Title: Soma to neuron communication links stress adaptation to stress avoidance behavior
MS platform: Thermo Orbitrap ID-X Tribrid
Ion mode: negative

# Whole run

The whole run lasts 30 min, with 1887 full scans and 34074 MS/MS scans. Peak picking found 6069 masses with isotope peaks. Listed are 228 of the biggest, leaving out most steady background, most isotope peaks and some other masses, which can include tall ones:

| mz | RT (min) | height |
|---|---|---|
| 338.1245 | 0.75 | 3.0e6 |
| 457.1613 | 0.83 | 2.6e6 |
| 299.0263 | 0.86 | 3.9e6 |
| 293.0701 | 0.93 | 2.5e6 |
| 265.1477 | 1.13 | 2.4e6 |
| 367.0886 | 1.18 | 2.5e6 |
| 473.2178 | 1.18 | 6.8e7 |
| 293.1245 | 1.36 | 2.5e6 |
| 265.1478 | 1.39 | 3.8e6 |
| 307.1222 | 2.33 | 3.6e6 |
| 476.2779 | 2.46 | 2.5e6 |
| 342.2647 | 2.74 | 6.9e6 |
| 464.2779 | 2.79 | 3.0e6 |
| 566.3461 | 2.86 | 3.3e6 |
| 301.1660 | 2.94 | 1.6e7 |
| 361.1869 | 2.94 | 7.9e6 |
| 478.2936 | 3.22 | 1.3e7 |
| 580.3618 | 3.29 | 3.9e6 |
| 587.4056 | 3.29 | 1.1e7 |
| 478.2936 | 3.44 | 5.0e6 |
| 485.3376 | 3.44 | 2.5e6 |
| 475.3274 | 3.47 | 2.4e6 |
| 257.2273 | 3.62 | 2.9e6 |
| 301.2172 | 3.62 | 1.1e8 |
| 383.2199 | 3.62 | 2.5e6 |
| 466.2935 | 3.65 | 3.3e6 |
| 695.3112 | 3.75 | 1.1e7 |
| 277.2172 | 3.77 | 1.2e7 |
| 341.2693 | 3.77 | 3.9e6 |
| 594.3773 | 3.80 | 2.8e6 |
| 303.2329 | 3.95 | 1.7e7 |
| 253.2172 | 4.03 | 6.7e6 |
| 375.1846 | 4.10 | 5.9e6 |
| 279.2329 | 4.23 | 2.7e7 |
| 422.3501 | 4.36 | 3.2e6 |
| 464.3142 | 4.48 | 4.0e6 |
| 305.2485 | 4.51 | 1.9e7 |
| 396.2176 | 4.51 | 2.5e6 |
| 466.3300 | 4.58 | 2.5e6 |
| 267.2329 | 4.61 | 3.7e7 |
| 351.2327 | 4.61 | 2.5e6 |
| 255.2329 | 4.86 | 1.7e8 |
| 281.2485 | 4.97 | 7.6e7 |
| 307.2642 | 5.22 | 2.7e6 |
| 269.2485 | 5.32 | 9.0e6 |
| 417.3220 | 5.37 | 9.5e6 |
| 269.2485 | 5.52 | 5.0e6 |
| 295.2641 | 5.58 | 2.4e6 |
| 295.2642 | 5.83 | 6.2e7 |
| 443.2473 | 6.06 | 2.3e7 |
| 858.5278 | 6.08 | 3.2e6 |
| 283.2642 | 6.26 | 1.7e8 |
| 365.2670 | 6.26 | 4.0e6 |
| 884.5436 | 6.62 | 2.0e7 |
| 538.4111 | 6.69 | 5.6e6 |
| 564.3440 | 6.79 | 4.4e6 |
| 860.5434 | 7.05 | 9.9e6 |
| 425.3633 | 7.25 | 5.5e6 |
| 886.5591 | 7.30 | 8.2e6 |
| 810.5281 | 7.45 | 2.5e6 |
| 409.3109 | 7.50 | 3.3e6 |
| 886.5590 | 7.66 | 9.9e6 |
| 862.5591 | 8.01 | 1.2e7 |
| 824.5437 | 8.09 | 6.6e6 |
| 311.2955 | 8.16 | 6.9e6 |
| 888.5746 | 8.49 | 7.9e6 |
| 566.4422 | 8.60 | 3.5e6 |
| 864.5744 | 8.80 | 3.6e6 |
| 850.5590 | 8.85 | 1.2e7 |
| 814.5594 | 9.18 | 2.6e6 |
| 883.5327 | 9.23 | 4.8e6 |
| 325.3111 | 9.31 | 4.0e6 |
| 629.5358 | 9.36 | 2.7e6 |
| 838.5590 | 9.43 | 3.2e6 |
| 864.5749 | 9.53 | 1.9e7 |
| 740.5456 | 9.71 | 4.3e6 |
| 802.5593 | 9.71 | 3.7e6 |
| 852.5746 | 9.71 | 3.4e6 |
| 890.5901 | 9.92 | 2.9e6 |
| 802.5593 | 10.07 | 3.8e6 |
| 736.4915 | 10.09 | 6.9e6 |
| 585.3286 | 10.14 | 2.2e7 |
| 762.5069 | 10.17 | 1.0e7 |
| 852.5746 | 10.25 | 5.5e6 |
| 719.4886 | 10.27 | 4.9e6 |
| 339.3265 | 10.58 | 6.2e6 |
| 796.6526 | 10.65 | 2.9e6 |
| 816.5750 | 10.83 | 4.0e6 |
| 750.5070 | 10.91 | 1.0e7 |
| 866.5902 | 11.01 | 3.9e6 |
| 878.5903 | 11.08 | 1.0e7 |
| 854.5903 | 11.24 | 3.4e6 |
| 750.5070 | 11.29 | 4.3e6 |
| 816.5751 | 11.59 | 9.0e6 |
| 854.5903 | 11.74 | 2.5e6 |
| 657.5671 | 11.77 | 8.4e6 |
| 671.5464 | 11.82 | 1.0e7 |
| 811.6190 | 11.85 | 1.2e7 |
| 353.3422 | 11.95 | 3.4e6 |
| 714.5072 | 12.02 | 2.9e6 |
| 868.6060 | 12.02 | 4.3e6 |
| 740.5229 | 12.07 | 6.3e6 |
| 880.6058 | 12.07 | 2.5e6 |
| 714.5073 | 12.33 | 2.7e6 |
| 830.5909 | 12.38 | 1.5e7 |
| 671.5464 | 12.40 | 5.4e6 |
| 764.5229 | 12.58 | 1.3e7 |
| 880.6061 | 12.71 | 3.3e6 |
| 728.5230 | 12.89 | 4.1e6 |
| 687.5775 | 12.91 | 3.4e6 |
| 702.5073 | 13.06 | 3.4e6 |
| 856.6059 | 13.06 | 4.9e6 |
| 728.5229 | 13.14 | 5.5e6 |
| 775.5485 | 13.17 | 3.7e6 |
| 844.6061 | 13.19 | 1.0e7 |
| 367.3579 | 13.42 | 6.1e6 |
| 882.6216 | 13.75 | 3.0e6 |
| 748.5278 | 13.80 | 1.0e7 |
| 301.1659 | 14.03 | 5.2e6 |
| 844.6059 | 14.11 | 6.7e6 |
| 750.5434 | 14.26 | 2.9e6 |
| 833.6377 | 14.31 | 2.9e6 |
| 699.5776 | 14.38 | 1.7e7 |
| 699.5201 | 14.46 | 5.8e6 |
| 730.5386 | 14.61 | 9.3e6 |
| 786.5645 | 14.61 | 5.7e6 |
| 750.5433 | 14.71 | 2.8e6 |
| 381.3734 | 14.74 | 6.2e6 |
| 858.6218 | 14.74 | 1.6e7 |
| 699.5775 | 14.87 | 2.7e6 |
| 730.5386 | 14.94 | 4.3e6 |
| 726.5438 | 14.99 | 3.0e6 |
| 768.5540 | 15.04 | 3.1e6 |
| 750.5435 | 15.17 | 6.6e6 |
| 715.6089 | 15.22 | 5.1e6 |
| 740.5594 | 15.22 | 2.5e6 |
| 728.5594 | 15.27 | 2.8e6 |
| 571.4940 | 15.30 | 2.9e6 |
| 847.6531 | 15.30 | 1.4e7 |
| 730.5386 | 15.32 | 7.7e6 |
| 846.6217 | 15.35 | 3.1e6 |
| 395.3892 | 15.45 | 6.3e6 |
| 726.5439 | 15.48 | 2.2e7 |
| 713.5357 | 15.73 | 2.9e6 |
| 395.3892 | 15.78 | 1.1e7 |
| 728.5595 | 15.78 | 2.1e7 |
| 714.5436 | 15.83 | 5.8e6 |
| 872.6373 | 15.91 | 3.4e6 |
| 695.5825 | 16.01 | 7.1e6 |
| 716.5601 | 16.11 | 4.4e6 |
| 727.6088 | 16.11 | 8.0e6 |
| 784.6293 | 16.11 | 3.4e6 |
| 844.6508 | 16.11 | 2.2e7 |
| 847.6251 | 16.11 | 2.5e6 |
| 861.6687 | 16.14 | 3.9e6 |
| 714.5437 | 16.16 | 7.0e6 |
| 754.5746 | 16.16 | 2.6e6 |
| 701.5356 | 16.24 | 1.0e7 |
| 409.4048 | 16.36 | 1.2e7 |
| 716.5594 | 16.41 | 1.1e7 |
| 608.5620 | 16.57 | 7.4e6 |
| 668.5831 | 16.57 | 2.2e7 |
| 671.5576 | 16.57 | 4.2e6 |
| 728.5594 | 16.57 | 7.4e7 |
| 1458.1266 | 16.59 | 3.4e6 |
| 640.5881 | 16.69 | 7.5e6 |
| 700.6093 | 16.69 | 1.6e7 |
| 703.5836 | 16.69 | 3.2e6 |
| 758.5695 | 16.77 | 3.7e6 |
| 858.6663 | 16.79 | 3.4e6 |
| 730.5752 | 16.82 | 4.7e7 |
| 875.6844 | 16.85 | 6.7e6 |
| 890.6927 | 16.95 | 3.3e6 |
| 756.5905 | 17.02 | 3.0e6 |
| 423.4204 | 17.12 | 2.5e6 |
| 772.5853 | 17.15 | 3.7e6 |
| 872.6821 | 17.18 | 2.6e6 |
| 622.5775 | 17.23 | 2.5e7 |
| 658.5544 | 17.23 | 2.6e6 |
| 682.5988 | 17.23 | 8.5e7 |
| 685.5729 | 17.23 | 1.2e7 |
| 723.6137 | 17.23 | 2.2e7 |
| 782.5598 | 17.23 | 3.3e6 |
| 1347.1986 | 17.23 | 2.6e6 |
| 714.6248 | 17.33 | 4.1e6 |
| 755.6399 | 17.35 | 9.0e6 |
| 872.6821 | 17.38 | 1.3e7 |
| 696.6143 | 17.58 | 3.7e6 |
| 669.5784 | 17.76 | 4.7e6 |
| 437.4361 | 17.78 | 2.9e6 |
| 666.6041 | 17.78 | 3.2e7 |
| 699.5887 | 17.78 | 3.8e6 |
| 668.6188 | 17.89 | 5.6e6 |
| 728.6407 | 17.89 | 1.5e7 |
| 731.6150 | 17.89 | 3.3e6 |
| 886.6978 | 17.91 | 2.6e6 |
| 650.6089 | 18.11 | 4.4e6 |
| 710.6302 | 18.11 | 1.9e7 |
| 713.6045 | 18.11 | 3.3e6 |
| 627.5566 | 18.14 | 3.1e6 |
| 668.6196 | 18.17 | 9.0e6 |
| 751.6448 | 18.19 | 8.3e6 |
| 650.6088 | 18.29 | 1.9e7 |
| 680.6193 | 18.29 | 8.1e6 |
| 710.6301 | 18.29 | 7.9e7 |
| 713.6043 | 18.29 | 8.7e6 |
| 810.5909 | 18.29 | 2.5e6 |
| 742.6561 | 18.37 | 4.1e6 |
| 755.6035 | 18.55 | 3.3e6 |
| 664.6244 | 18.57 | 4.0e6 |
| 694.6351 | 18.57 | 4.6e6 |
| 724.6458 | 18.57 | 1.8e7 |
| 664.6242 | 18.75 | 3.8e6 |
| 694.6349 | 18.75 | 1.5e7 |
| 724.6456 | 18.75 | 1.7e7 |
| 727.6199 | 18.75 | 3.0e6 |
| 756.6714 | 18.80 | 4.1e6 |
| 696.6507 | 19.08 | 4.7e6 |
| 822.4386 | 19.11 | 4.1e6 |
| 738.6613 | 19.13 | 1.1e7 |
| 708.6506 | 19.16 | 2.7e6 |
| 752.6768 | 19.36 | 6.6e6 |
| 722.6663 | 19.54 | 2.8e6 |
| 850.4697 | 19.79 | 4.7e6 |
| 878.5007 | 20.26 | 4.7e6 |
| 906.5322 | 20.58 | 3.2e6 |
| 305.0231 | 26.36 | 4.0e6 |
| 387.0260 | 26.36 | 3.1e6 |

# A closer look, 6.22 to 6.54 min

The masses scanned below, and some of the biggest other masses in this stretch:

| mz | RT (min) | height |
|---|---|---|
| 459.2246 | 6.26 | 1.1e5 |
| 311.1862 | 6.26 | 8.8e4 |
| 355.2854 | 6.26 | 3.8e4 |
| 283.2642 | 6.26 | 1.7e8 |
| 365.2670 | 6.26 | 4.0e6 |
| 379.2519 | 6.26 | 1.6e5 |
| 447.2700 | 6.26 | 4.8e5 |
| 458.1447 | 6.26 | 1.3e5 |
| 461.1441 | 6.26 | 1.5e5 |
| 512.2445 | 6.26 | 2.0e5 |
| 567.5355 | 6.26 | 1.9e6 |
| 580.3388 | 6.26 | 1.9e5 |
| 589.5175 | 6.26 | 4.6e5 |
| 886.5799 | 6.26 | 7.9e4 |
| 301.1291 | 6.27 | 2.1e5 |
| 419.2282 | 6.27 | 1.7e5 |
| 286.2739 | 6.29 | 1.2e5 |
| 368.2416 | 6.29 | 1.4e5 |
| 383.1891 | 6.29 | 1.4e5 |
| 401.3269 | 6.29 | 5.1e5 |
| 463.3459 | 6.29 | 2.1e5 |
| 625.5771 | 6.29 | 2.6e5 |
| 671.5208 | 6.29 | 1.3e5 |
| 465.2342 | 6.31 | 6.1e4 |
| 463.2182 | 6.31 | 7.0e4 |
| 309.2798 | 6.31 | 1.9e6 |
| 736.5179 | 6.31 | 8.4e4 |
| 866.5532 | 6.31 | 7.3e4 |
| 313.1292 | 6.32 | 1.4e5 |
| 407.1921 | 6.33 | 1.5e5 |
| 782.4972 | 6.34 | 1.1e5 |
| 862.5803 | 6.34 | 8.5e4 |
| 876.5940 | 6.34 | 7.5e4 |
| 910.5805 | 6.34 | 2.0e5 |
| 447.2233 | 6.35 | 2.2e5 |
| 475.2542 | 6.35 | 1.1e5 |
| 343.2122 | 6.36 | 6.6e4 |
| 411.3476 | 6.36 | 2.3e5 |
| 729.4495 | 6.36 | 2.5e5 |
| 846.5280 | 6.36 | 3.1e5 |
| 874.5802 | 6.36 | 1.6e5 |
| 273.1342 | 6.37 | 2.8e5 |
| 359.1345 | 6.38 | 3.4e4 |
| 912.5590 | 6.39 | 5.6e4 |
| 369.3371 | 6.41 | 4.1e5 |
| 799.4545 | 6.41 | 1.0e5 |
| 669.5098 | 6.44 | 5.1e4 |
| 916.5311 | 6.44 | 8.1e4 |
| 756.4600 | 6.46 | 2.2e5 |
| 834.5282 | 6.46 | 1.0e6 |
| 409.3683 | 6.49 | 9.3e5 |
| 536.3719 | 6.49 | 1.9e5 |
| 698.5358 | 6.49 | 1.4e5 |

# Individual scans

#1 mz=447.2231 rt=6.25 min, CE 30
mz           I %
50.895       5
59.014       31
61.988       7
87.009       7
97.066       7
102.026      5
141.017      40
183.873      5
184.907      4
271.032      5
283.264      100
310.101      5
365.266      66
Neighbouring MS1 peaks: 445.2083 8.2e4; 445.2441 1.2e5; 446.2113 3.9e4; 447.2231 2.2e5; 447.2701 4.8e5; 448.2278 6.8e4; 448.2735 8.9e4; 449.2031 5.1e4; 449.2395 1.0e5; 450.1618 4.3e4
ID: Tentative composition C21H35O10-. Another ion of the same compound would help confirm this. Estimated probability 0.73. The spectrum may be mixed.
Peak formulas, by exact mass:
97.066: C6H9O-
87.009: C3H3O3-
59.014: C2H3O2-

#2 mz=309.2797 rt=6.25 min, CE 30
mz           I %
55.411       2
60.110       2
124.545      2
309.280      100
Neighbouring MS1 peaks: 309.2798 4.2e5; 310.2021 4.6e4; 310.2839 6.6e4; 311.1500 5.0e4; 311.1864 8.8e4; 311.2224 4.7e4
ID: Tentative composition C20H37O2-. This scan alone may not settle the call.

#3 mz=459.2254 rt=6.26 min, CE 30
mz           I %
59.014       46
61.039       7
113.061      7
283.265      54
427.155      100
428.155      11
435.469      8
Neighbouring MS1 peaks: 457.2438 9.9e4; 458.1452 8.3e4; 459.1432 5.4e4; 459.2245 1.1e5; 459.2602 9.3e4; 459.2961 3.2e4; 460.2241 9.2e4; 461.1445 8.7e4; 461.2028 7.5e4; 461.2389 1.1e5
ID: No annotation. The spectrum may be mixed.

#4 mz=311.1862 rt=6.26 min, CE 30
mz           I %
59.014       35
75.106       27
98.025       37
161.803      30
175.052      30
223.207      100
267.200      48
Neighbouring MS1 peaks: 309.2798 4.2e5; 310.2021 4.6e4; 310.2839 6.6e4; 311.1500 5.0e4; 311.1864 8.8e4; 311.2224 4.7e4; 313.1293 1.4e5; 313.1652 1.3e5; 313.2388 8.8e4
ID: Ion formula C17H27O5-; adduct and structure open. This scan alone may not settle the call. The spectrum may be mixed.

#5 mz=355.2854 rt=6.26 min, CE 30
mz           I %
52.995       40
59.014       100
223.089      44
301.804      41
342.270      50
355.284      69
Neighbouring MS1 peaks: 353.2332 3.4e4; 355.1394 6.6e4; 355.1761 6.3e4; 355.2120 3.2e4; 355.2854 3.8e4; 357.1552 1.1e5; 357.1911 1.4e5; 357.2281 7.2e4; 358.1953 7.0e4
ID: Tentative composition C21H39O4-. Much of the strong signal is not assigned to this ion. The spectrum may be mixed.

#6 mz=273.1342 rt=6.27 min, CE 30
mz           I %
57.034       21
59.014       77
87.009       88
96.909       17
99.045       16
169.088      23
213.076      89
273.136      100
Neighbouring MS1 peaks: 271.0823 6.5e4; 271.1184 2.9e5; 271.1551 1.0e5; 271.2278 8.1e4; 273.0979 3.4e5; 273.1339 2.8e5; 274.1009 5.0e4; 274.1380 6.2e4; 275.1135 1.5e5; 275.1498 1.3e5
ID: Ion formula C13H21O6-; adduct and structure open. Estimated probability 1.00. The spectrum may be mixed.
Peak formulas, by exact mass:
273.136: C13H21O6- (precursor)
169.088: C9H13O3-
99.045: C5H7O2-
87.009: C3H3O3-
59.014: C2H3O2-
57.034: C3H5O-

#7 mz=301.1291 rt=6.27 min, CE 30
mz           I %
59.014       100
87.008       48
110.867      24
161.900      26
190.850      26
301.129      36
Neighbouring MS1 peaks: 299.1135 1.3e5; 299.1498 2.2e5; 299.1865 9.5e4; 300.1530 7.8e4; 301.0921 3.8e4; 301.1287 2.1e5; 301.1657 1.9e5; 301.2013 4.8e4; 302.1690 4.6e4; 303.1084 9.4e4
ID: Tentative composition C14H21O7-. Estimated probability 0.72. The spectrum may be mixed.
Peak formulas, by exact mass:
301.129: C14H21O7- (precursor)
87.008: C3H3O3-
59.014: C2H3O2-

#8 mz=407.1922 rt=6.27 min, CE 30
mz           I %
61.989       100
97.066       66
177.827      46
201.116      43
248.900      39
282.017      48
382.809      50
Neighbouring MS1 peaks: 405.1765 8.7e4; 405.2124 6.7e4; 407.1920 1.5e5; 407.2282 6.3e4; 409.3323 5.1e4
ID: Tentative composition C18H31O10-. This scan alone may not settle the call. Much of the strong signal is not assigned to this ion.

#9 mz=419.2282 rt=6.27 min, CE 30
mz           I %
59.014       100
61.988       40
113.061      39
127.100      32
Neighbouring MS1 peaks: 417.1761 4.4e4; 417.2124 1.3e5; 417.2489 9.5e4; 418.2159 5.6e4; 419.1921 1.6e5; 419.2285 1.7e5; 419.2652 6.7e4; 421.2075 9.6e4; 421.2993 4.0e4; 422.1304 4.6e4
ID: Tentative composition C20H35O9-. Estimated probability 0.59. The spectrum may be mixed.
Peak formulas, by exact mass:
113.061: C6H9O2-
59.014: C2H3O2-

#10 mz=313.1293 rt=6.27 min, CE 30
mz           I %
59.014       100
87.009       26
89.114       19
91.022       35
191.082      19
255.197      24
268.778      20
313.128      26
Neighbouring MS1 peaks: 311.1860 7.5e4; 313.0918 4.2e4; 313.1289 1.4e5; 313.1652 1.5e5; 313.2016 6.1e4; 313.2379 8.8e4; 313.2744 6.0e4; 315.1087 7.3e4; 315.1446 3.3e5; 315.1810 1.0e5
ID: Ion formula C15H21O7-; adduct and structure open. This scan alone may not settle the call. Estimated probability 0.96. The spectrum may be mixed.
Peak formulas, by exact mass:
313.128: C15H21O7- (precursor)
87.009: C3H3O3-
59.014: C2H3O2-

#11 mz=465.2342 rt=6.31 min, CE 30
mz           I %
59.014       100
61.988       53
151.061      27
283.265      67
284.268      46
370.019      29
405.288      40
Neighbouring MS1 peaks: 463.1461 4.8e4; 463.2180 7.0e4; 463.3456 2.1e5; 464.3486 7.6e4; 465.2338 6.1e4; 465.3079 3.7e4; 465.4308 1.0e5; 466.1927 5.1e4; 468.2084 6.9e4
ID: Tentative composition C21H37O11-. Another ion of the same compound would help confirm this. Estimated probability 0.83. The spectrum may be mixed.
Peak formulas, by exact mass:
151.061: C5H11O5-
59.014: C2H3O2-

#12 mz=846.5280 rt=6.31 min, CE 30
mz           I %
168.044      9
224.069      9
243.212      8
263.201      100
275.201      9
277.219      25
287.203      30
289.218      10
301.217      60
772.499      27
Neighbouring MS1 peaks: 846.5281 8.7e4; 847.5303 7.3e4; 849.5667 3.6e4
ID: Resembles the [M+CH3COO]- spectrum of PC 38:7 (m/z 862.5604); the precursor differs by -CH4. Formula C45H74NO8P, [M+CH3COO]-. The formula is firmer than the structure.
Peak formulas, by exact mass:
301.217: C20H29O2-
289.218: C19H29O2-
263.201: C17H27O2-
243.212: C18H27-
168.044: C4H11NO4P-

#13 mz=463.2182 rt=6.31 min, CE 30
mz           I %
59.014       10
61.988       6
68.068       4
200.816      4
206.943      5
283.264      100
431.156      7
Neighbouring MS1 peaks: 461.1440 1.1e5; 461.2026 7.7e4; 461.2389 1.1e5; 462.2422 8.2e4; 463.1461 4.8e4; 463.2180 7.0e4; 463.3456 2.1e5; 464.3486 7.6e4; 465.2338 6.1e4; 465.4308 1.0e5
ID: Tentative composition C21H35O11-. Another ion of the same compound would help confirm this. Estimated probability 0.88. The spectrum may be mixed.
Peak formulas, by exact mass:
59.014: C2H3O2-

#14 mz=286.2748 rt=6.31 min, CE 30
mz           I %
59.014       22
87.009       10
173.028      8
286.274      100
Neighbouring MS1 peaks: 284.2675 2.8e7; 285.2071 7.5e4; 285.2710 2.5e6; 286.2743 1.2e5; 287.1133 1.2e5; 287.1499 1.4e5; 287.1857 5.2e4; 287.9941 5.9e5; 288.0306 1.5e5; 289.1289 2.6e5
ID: Tentative composition C17H36NO2-. Estimated probability 0.68.
Peak formulas, by exact mass:
286.274: C17H36NO2- (precursor)
59.014: C2H3O2-

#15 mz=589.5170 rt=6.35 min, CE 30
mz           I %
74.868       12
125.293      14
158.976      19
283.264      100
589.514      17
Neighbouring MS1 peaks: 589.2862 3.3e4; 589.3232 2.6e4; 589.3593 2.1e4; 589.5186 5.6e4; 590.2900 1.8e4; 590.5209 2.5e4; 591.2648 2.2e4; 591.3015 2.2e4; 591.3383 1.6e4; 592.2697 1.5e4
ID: Tentative composition C36H70NaO4-. Another ion of the same compound would help confirm this. Estimated probability 0.89. The spectrum may be mixed.
Peak formulas, by exact mass:
589.514: C36H70NaO4- (precursor)
283.264: C18H35O2-

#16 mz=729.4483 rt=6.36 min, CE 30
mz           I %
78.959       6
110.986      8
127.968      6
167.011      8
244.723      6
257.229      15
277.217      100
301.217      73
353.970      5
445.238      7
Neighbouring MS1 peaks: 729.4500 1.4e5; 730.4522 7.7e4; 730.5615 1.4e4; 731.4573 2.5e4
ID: Likely formula C42H67O8P ([M-H]-, ion C42H66O8P-). Estimated probability 0.99. Likely class: Glycerophospholipids.
Peak formulas, by exact mass:
301.217: C20H29O2-
277.217: C18H29O2-
167.011: C4H8O5P-
110.986: CH4O4P-
78.959: O3P-

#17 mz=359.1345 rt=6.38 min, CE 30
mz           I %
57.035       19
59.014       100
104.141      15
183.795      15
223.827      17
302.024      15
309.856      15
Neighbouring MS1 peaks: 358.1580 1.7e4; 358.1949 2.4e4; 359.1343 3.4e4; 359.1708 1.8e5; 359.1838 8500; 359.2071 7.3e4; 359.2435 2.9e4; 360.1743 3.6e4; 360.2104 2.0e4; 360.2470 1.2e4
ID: Tentative composition C16H23O9-. Estimated probability 0.66. The spectrum may be mixed.
Peak formulas, by exact mass:
59.014: C2H3O2-
57.035: C3H5O-

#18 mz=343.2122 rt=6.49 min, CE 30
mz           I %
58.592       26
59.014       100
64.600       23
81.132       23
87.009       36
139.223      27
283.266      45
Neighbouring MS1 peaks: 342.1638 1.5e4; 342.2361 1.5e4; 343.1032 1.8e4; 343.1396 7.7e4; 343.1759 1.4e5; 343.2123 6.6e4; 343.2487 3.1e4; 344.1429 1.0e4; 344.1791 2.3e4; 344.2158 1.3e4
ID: Ion formula C18H31O6-; adduct and structure open. Much of the strong signal is not assigned to this ion. The spectrum may be mixed.

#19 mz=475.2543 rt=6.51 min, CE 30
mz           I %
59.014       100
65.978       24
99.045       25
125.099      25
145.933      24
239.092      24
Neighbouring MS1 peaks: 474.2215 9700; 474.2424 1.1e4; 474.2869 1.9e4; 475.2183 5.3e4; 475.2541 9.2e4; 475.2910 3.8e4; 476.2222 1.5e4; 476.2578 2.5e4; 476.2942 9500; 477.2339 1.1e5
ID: Ion formula C23H39O10-; adduct and structure open. This scan alone may not settle the call. Estimated probability 0.94.
Peak formulas, by exact mass:
239.092: C12H15O5-
99.045: C5H7O2-
59.014: C2H3O2-

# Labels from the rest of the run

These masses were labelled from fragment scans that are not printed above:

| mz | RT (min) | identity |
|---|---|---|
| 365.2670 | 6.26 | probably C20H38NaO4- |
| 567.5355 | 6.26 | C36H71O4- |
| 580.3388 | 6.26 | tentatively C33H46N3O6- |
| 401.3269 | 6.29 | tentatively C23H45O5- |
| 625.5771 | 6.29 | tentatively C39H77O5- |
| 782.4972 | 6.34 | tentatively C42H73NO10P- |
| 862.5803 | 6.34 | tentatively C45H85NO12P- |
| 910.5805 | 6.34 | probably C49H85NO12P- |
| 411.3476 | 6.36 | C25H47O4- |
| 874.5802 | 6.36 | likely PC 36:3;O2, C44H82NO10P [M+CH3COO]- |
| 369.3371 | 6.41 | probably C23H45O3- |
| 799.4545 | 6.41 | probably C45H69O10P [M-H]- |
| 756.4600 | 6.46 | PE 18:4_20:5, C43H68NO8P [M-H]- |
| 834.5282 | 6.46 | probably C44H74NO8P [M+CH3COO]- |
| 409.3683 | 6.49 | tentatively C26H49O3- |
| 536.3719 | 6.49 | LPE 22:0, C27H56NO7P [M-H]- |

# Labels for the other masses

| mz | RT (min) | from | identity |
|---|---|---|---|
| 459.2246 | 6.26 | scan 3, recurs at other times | unknown (perhaps background, or a peak's tail) |
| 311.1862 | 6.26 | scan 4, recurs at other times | probably C17H27O5- (the spectrum may be mixed) (perhaps background, or a peak's tail) |
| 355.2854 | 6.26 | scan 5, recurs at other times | tentatively C21H39O4- (the spectrum may be mixed) (perhaps background, or a peak's tail) |
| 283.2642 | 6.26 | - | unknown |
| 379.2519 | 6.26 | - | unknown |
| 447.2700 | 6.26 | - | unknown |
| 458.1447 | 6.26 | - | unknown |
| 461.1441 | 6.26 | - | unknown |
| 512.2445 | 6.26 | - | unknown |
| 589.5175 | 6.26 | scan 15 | tentatively C36H70NaO4- (the spectrum may be mixed) |
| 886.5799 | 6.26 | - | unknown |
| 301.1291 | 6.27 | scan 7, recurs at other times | tentatively C14H21O7- (the spectrum may be mixed) (perhaps background, or a peak's tail) |
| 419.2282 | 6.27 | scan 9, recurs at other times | tentatively C20H35O9- (the spectrum may be mixed) (perhaps background, or a peak's tail) |
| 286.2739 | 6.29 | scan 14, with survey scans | probably an isotope peak of 283.2642, and not the ion that its scan alone suggests |
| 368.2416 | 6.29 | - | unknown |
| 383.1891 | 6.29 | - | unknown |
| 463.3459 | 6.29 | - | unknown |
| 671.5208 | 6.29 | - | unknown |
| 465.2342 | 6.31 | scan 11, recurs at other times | tentatively C21H37O11- (the spectrum may be mixed) (perhaps background, or a peak's tail) |
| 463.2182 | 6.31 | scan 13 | tentatively C21H35O11- (the spectrum may be mixed) |
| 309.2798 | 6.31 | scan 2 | tentatively C20H37O2- |
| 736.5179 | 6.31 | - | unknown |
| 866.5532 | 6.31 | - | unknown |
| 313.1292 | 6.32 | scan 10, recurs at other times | probably C15H21O7- (the spectrum may be mixed) (perhaps background, or a peak's tail) |
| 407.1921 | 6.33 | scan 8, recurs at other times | tentatively C18H31O10- (the spectrum may be mixed) (perhaps background, or a peak's tail) |
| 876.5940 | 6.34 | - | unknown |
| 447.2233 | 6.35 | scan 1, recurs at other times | tentatively C21H35O10- (the spectrum may be mixed) (perhaps background, or a peak's tail) |
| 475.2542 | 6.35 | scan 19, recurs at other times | probably C23H39O10- (perhaps background, or a peak's tail) |
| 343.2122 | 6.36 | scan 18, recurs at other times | probably C18H31O6- (the spectrum may be mixed) (perhaps background, or a peak's tail) |
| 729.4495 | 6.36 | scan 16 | probably C42H67O8P [M-H]- |
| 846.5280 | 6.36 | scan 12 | probably C45H74NO8P [M+CH3COO]- |
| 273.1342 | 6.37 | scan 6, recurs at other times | C13H21O6- (the spectrum may be mixed) (perhaps background, or a peak's tail) |
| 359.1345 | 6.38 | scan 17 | tentatively C16H23O9- (the spectrum may be mixed) |
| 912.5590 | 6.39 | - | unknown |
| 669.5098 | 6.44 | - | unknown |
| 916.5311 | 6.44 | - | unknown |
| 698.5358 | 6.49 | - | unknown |